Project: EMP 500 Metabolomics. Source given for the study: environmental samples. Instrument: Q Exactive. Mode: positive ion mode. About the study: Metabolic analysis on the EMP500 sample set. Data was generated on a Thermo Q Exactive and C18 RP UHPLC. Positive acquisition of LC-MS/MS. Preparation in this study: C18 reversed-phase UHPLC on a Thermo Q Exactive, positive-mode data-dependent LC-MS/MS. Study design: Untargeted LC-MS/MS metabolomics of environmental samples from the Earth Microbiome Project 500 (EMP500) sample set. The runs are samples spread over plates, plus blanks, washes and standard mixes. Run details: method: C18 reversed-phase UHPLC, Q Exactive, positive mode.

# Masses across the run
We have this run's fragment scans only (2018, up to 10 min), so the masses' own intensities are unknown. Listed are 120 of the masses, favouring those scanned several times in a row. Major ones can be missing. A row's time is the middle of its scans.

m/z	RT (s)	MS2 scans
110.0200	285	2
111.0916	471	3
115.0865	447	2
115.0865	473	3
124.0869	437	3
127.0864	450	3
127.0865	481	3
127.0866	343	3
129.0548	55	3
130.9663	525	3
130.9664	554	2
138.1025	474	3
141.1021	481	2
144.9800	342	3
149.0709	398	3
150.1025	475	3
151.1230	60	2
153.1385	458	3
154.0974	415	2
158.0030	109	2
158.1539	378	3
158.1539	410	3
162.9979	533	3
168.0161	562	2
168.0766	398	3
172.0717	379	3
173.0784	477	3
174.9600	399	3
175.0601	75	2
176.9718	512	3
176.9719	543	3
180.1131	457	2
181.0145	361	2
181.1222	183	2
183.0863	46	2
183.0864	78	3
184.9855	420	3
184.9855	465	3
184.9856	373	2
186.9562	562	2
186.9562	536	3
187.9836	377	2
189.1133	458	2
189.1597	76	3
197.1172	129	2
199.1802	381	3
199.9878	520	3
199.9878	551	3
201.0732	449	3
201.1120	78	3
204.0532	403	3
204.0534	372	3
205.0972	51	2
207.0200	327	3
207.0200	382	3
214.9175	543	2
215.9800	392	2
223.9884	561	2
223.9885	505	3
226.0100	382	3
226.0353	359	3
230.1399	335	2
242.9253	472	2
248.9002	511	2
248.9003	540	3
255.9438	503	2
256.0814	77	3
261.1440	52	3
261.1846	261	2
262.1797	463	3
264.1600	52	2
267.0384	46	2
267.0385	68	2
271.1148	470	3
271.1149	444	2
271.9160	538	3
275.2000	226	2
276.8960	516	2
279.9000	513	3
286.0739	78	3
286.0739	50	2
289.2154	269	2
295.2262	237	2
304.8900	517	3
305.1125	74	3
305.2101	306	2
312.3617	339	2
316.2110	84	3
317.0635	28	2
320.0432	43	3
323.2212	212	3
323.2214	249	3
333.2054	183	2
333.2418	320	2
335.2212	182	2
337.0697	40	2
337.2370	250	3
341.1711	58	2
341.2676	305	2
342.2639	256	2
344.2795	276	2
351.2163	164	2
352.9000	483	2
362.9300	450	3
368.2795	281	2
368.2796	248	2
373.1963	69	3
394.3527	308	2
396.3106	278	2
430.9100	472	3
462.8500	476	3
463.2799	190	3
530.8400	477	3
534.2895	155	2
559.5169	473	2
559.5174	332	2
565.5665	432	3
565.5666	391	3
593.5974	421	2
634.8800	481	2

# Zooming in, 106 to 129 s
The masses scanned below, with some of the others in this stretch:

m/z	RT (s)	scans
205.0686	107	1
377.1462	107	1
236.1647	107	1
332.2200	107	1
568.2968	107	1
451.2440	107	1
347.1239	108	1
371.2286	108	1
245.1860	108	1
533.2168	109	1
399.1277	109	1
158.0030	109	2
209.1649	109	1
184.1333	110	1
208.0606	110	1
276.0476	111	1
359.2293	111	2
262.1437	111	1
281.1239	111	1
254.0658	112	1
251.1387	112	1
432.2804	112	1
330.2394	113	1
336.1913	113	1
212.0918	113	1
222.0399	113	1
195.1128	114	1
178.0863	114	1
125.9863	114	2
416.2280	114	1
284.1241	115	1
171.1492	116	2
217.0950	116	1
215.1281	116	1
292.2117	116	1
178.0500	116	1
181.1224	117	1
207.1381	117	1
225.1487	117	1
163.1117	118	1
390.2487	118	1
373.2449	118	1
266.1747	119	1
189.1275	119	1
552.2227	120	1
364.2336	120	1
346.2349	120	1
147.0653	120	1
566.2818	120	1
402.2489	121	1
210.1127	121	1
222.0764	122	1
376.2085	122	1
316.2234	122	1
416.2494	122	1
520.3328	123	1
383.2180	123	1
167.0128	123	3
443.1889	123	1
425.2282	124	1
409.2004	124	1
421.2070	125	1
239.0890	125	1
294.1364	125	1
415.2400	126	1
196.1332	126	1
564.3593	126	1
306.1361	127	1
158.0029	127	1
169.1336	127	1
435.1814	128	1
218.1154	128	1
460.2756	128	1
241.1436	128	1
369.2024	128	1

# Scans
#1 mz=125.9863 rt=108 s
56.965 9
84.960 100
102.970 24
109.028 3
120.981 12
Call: Likely calcium adduct ion: CaC3H4NO2+.

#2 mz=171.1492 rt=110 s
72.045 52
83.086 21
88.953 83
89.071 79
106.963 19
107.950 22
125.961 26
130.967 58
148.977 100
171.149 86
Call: Likely formula C9H18N2O ([M+H]+, ion C9H19N2O+). Some main peaks are unassigned, so the spectrum may be mixed.

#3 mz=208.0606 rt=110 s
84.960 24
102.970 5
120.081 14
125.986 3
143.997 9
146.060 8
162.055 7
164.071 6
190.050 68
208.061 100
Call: Best ion formula, uncertain: C10H10NO4+.
Peak formulas, by exact mass: 208.061 precursor; 190.050 C10H8NO3+; 164.071 C9H10NO2+; 162.055 C9H8NO2+; 146.060 C9H8NO+; 120.081 C8H10N+

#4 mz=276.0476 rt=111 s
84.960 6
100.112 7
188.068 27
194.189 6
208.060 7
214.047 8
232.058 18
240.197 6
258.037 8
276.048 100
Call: Likely formula C11H11NO6 ([M+Na]+, ion C11H11NNaO6+). Another ion of the same compound would help confirm this.
Peak formulas, by exact mass: 276.048 precursor; 258.037 C11H9NNaO5+; 232.058 C10H11NNaO4+; 214.047 C10H9NNaO3+; 208.060 C10H10NO4+; 188.068 C9H11NNaO2+

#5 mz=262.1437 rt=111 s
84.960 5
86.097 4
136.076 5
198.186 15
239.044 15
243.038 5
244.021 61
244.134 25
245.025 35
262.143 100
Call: Composition C15H20NO3+; not identified further. This scan alone may not settle the call.

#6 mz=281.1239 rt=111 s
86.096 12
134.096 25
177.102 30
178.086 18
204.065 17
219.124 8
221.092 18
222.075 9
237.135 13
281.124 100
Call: Losses from the precursor: CO2 to 237.135. Candidate ion formulas, none certain: C12H17N4O4+, score 0.60. The first would be C12H16N4O4 as [M+H]+. If C12H17N4O4+: fragments: 237.135 C11H17N4O2+, 221.092 C11H13N2O3+, 219.124 C11H15N4O+, 204.065 C11H10NO3+, 178.086 C10H12NO2+, 177.102 C10H13N2O+, 134.096 C9H12N+, 86.096 C5H12N+.

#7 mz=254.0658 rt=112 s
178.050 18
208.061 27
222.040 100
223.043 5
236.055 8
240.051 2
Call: Comes out with scan 4, and the two masses fit one molecule, C11H11NO6, as [M+Na]+ there and [M+H]+ here. So this ion is probably C11H12NO6+.
Peak formulas, by exact mass: 236.055 C11H10NO5+; 222.040 C10H8NO5+; 208.061 C10H10NO4+; 178.050 C9H8NO3+

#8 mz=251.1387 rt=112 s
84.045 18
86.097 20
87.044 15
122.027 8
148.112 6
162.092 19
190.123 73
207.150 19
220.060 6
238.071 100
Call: Likely formula C13H18N2O3 ([M+H]+, ion C13H19N2O3+).
Peak formulas, by exact mass: 207.150 C12H19N2O+; 190.123 C12H16NO+; 162.092 C10H12NO+; 148.112 C10H14N+; 87.044 C4H7O2+; 86.097 C5H12N+; 84.045 C4H6NO+

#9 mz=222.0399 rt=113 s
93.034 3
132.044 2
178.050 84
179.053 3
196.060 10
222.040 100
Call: Best ion formula, uncertain: C10H8NO5+.
Peak formulas, by exact mass: 222.040 precursor; 178.050 C9H8NO3+

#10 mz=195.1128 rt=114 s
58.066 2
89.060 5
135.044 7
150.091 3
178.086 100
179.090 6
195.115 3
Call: Likely formula C10H14N2O2 ([M+H]+, ion C10H15N2O2+).
Peak formulas, by exact mass: 195.115 precursor; 178.086 C10H12NO2+; 135.044 C8H7O2+

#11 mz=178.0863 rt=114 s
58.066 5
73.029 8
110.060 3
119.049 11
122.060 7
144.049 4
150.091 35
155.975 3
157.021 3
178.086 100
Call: Comes out with scan 10, and the two masses fit one molecule, C10H14N2O2, as [M+H]+ there and [M+H-NH3]+ here. That would make the ion C10H12NO2+.
Peak formulas, by exact mass: 178.086 precursor; 150.091 C9H12NO+; 122.060 C7H8NO+; 119.049 C8H7O+; 110.060 C6H8NO+; 73.029 C3H5O2+; 58.066 C3H8N+

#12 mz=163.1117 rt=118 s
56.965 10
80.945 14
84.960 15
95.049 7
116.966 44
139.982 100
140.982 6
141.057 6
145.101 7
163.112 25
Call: Best ion formula, uncertain: C11H15O+. This scan alone may not settle the call. Some main peaks are unassigned, so the spectrum may be mixed.

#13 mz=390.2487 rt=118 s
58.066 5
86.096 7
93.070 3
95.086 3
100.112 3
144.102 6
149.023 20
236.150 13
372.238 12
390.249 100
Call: Best ion formula, uncertain: C19H36NO7+. This spectrum alone may not be enough to confirm it.
Peak formulas, by exact mass: 390.249 precursor; 372.238 C19H34NO6+; 236.150 C10H22NO5+; 149.023 C8H5O3+; 144.102 C7H14NO2+; 100.112 C6H14N+; 95.086 C7H11+; 93.070 C7H9+; 86.096 C5H12N+; 58.066 C3H8N+

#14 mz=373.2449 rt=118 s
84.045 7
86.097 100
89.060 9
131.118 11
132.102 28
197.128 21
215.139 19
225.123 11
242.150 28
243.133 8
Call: [M+H]+ of C17H32N4O5; a weak lead is Gln-Leu-Ile, CCC(C)C(NC(=O)C(CC(C)C)NC(=O)C(N)CCC(N)=O)C(=O)O or something close to it.
Peak formulas, by exact mass: 243.133 C11H19N2O4+; 242.150 C11H20N3O3+; 225.123 C11H17N2O3+; 215.139 C10H19N2O3+; 197.128 C10H17N2O2+; 132.102 C6H14NO2+; 131.118 C6H15N2O+; 86.097 C5H12N+; 84.045 C4H6NO+

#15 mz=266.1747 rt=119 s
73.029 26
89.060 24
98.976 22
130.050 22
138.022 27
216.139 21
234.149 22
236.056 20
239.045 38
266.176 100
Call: Likely formula C15H23NO3 ([M+H]+, ion C15H24NO3+).

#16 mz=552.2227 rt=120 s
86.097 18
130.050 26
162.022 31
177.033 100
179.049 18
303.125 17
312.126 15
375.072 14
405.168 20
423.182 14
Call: Likely formula C22H37N3O11S ([M+H]+, ion C22H38N3O11S+). Likely class: Carboxylic acids and derivatives.
Peak formulas, by exact mass: 405.168 C17H29N2O7S+; 375.072 C10H19N2O11S+; 312.126 C15H22NO4S+; 162.022 C5H8NO3S+; 130.050 C5H8NO3+; 86.097 C5H12N+

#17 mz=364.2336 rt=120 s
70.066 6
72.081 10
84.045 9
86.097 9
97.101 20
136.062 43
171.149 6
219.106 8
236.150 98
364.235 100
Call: Low-mass fragments fit 97.101 C7H13+, 86.097 C5H12N+, 84.045 C4H6NO+, 72.081 C4H10N+, 70.066 C4H8N+.

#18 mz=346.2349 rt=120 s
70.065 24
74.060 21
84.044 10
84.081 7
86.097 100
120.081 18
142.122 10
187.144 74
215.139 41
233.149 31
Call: Likely formula C16H31N3O5 ([M+H]+, ion C16H32N3O5+).
Possible structures for C16H31N3O5 [M+H]+ (probability): Thr-Ile-Ile, CCC(C)C(NC(=O)C(NC(=O)C(N)C(C)O)C(C)CC)C(=O)O: 0.13; Thr-Ile-Leu, CCC(C)C(NC(=O)C(N)C(C)O)C(=O)NC(CC(C)C)C(=O)O: 0.07; Thr-Leu-Ile, CCC(C)C(NC(=O)C(CC(C)C)NC(=O)C(N)C(C)O)C(=O)O: 0.05; other: 0.75
Peak formulas, by exact mass: 233.149 C10H21N2O4+; 215.139 C10H19N2O3+; 187.144 C9H19N2O2+; 142.122 C8H16NO+; 120.081 C8H10N+; 86.097 C5H12N+; 84.081 C5H10N+; 84.044 C4H6NO+; 74.060 C3H8NO+; 70.065 C4H8N+

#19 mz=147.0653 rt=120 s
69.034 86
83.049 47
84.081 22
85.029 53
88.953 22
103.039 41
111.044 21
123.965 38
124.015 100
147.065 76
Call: Losses from the precursor: 2 H2O to 111.044, CH2O2 + H2O to 83.049. Low-mass fragments fit 103.039 C4H7O3+, 85.029 C4H5O2+, 84.081 C5H10N+, 83.049 C5H7O+, 69.034 C4H5O+. Often a marker: 84.081 (lysine or pipecolate immonium); isomers are possible.

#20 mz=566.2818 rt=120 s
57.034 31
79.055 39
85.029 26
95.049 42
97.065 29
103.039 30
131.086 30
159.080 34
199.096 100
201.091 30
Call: Candidate ion formulas, none certain: C25H44NO13+, score 0.53. If C25H44NO13+: fragments: 201.091 C13H13O2+, 199.096 C10H15O4+, 159.080 C11H11O+, 131.086 C10H11+, 103.039 C4H7O3+, 97.065 C6H9O+, 95.049 C6H7O+, 85.029 C4H5O2+, 79.055 C6H7+, 57.034 C3H5O+.

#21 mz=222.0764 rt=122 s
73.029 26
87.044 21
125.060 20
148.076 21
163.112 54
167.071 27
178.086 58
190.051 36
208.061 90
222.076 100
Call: Likely formula C11H11NO4 ([M+H]+, ion C11H12NO4+).
Peak formulas, by exact mass: 222.076 precursor; 208.061 C10H10NO4+; 190.051 C10H8NO3+; 178.086 C10H12NO2+; 167.071 C9H11O3+; 148.076 C9H10NO+; 125.060 C7H9O2+; 87.044 C4H7O2+; 73.029 C3H5O2+

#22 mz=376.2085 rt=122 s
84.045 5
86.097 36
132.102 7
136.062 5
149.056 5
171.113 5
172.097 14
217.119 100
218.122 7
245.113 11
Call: Likely formula C16H29N3O7 ([M+H]+, ion C16H30N3O7+).
Peak formulas, by exact mass: 245.113 C10H17N2O5+; 217.119 C9H17N2O4+; 172.097 C8H14NO3+; 171.113 C8H15N2O2+; 149.056 C4H9N2O4+; 132.102 C6H14NO2+; 86.097 C5H12N+; 84.045 C4H6NO+

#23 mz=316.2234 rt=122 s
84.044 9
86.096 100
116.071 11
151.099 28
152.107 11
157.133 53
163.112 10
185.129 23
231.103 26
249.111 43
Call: Likely formula C15H29N3O4 ([M+H]+, ion C15H30N3O4+). This scan alone may not settle the call.
Peak formulas, by exact mass: 185.129 C9H17N2O2+; 163.112 C11H15O+; 157.133 C8H17N2O+; 152.107 C9H14NO+; 151.099 C9H13NO+•; 116.071 C5H10NO2+; 86.096 C5H12N+; 84.044 C4H6NO+

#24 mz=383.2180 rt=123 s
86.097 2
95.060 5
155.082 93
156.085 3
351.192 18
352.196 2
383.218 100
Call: Losses from the precursor: CH4O to 351.192. Candidate ion formulas, none certain: C19H31N2O6+, score 0.57. The first would be C19H30N2O6 as [M+H]+. If C19H31N2O6+: fragment formulas: 351.192 C18H27N2O5+, 155.082 C7H11N2O2+, 95.060 C5H7N2+.

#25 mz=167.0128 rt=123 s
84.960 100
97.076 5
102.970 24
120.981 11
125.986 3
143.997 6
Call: Likely inorganic or metal-containing ion.

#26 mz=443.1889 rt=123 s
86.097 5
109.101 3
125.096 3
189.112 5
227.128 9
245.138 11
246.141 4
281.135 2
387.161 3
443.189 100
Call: Losses from the precursor: C6H10O5 to 281.135. Low-mass fragments fit 109.101 C8H13+, 86.097 C5H12N+. Often a marker: 86.097 (leucine or isoleucine immonium); isomers are possible.

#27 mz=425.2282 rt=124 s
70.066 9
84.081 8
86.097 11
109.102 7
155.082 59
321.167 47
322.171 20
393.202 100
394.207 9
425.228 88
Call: Losses from the precursor: CH4O to 393.202. Candidate ion formulas, none certain: C21H33N2O7+, score 0.73. The first would be C21H32N2O7 as [M+H]+. If C21H33N2O7+: assigned ions: 393.202 C20H29N2O6+, 321.167 C13H25N2O7+, 155.082 C7H11N2O2+, 109.102 C8H13+, 86.097 C5H12N+, 84.081 C5H10N+, 70.066 C4H8N+.

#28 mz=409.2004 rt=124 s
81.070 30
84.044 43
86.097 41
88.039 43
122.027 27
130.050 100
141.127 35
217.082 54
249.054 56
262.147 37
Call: Likely formula C17H32N2O7S ([M+H]+, ion C17H33N2O7S+). Likely class: Carboxylic acids and derivatives.
Peak formulas, by exact mass: 262.147 C12H24NO3S+; 249.054 C8H13N2O5S+; 217.082 C8H13N2O5+; 141.127 C9H17O+; 130.050 C5H8NO3+; 122.027 C3H8NO2S+; 88.039 C3H6NO2+; 86.097 C5H12N+; 84.044 C4H6NO+; 81.070 C6H9+

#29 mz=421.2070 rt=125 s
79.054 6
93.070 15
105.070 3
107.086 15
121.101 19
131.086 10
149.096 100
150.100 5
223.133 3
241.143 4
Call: Low-mass fragments fit 131.086 C10H11+, 121.101 C9H13+, 107.086 C8H11+, 93.070 C7H9+, 79.054 C6H7+. Candidate ion formulas, none certain: C20H29N4O6+, score 0.13.

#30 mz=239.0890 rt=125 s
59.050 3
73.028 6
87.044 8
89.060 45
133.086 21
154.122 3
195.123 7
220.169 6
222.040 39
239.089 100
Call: Tentatively Lactone G (AA-DEG), O=C1CCCCC(=O)OCCOCCO1 (C10H16O5, [M+Na]+). Another ion of the same compound would help confirm this.
Peak formulas, by exact mass: 239.089 precursor; 133.086 C6H13O3+; 89.060 C4H9O2+; 87.044 C4H7O2+; 73.028 C3H5O2+; 59.050 C3H7O+

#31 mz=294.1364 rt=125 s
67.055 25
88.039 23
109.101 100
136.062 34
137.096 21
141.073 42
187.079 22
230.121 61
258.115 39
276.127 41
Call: Likely formula C12H23NO5S ([M+H]+, ion C12H24NO5S+).
Peak formulas, by exact mass: 276.127 C12H22NO4S+; 258.115 C12H20NO3S+; 230.121 C11H20NO2S+; 187.079 C9H15O2S+; 141.073 C8H13S+; 137.096 C9H13O+; 109.101 C8H13+; 88.039 C3H6NO2+; 67.055 C5H7+

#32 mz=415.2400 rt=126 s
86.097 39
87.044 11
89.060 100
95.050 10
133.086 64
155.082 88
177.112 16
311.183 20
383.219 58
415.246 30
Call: Low-mass fragments fit 133.086 C6H13O3+, 95.050 C6H7O+, 89.060 C4H9O2+, 87.044 C4H7O2+, 86.097 C5H12N+. Often a marker: 133.086 (polyethylene glycol unit), 89.060 (polyethylene glycol unit), 86.097 (leucine or isoleucine immonium); isomers are possible.

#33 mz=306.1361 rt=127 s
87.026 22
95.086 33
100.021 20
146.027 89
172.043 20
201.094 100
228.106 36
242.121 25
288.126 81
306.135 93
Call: Likely formula C13H23NO5S ([M+H]+, ion C13H24NO5S+). Likely class: Carboxylic acids and derivatives.
Peak formulas, by exact mass: 306.135 precursor; 288.126 C13H22NO4S+; 242.121 C12H20NO2S+; 228.106 C11H18NO2S+; 201.094 C10H17O2S+; 172.043 C7H10NO2S+; 146.027 C5H8NO2S+; 100.021 C4H6NS+; 95.086 C7H11+; 87.026 C4H7S+

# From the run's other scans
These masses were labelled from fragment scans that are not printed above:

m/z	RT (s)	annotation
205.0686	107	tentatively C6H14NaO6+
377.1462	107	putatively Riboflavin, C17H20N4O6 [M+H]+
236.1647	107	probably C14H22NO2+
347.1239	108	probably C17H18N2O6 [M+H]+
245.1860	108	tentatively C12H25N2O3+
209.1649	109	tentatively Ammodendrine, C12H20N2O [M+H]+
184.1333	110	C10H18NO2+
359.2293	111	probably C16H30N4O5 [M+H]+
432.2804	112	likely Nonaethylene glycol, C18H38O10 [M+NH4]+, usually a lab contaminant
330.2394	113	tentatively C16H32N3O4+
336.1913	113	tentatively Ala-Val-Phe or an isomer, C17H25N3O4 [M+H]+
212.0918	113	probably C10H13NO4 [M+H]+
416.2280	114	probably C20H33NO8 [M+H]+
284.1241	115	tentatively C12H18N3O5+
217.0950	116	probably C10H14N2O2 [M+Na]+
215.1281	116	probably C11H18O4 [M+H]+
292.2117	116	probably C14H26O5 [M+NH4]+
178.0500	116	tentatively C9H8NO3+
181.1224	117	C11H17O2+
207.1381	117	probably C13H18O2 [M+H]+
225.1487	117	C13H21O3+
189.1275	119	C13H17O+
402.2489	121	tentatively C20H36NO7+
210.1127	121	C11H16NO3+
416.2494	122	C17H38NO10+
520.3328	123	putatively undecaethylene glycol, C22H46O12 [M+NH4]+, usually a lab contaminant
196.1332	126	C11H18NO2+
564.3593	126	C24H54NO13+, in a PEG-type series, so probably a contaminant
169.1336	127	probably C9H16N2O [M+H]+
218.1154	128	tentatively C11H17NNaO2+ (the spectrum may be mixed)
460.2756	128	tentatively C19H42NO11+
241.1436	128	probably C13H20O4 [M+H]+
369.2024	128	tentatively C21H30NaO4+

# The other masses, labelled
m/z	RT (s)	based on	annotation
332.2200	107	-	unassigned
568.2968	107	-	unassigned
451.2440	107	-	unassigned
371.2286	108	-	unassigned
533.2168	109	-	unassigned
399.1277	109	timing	probably [M+Na]+ of the molecule that gives 377.1462 (putatively Riboflavin)
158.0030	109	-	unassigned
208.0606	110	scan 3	tentatively C10H10NO4+
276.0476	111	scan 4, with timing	probably [M+Na]+ of the molecule that gives 254.0658 (C11H11NO6)
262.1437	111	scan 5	probably C15H20NO3+
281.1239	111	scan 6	unassigned
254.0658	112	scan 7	probably C11H11NO6 [M+H]+
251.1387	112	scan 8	probably C13H18N2O3 [M+H]+
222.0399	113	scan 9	tentatively C10H8NO5+
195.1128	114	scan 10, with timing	probably [M+NH4]+ of the molecule that gives 178.0863 (C10H11NO2)
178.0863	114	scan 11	probably C10H11NO2 [M+H]+
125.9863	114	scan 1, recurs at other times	probably a calcium adduct ion (perhaps background, or a peak's tail)
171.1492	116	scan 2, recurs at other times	probably C9H18N2O [M+H]+ (the spectrum may be mixed) (perhaps background, or a peak's tail)
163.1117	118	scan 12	tentatively C11H15O+ (the spectrum may be mixed)
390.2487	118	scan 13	tentatively C19H36NO7+
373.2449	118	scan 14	tentatively Gln-Leu-Ile or an isomer, C17H32N4O5 [M+H]+
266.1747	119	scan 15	probably C15H23NO3 [M+H]+
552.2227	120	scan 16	probably C22H37N3O11S [M+H]+
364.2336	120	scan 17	unassigned
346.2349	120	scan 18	probably C16H31N3O5 [M+H]+
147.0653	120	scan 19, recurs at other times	unassigned (perhaps background, or a peak's tail)
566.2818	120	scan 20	unassigned
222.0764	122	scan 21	probably C11H11NO4 [M+H]+
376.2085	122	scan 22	probably C16H29N3O7 [M+H]+
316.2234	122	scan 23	probably C15H29N3O4 [M+H]+
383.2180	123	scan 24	unassigned
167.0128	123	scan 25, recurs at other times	probably an inorganic or metal-containing ion (perhaps background, or a peak's tail)
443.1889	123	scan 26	unassigned
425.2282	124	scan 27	unassigned
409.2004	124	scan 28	probably C17H32N2O7S [M+H]+
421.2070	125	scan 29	unassigned
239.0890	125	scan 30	tentatively Lactone G (AA-DEG), C10H16O5 [M+Na]+, usually a lab contaminant
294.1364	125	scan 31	probably C12H23NO5S [M+H]+
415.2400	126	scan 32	unassigned
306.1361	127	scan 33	probably C13H23NO5S [M+H]+
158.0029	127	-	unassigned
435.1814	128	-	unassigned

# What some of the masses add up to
- At 107 s, 2 masses probably come from one molecule, putatively Riboflavin (C17H20N4O6): 377.1462 [M+H]+ and 399.1277 [M+Na]+.
- At 112 s, 2 masses probably come from one molecule, C11H11NO6: 254.0658 [M+H]+ and 276.0476 [M+Na]+.
- At 114 s, 2 masses probably come from one molecule, C10H11NO2: 178.0863 [M+H]+ and 195.1128 [M+NH4]+.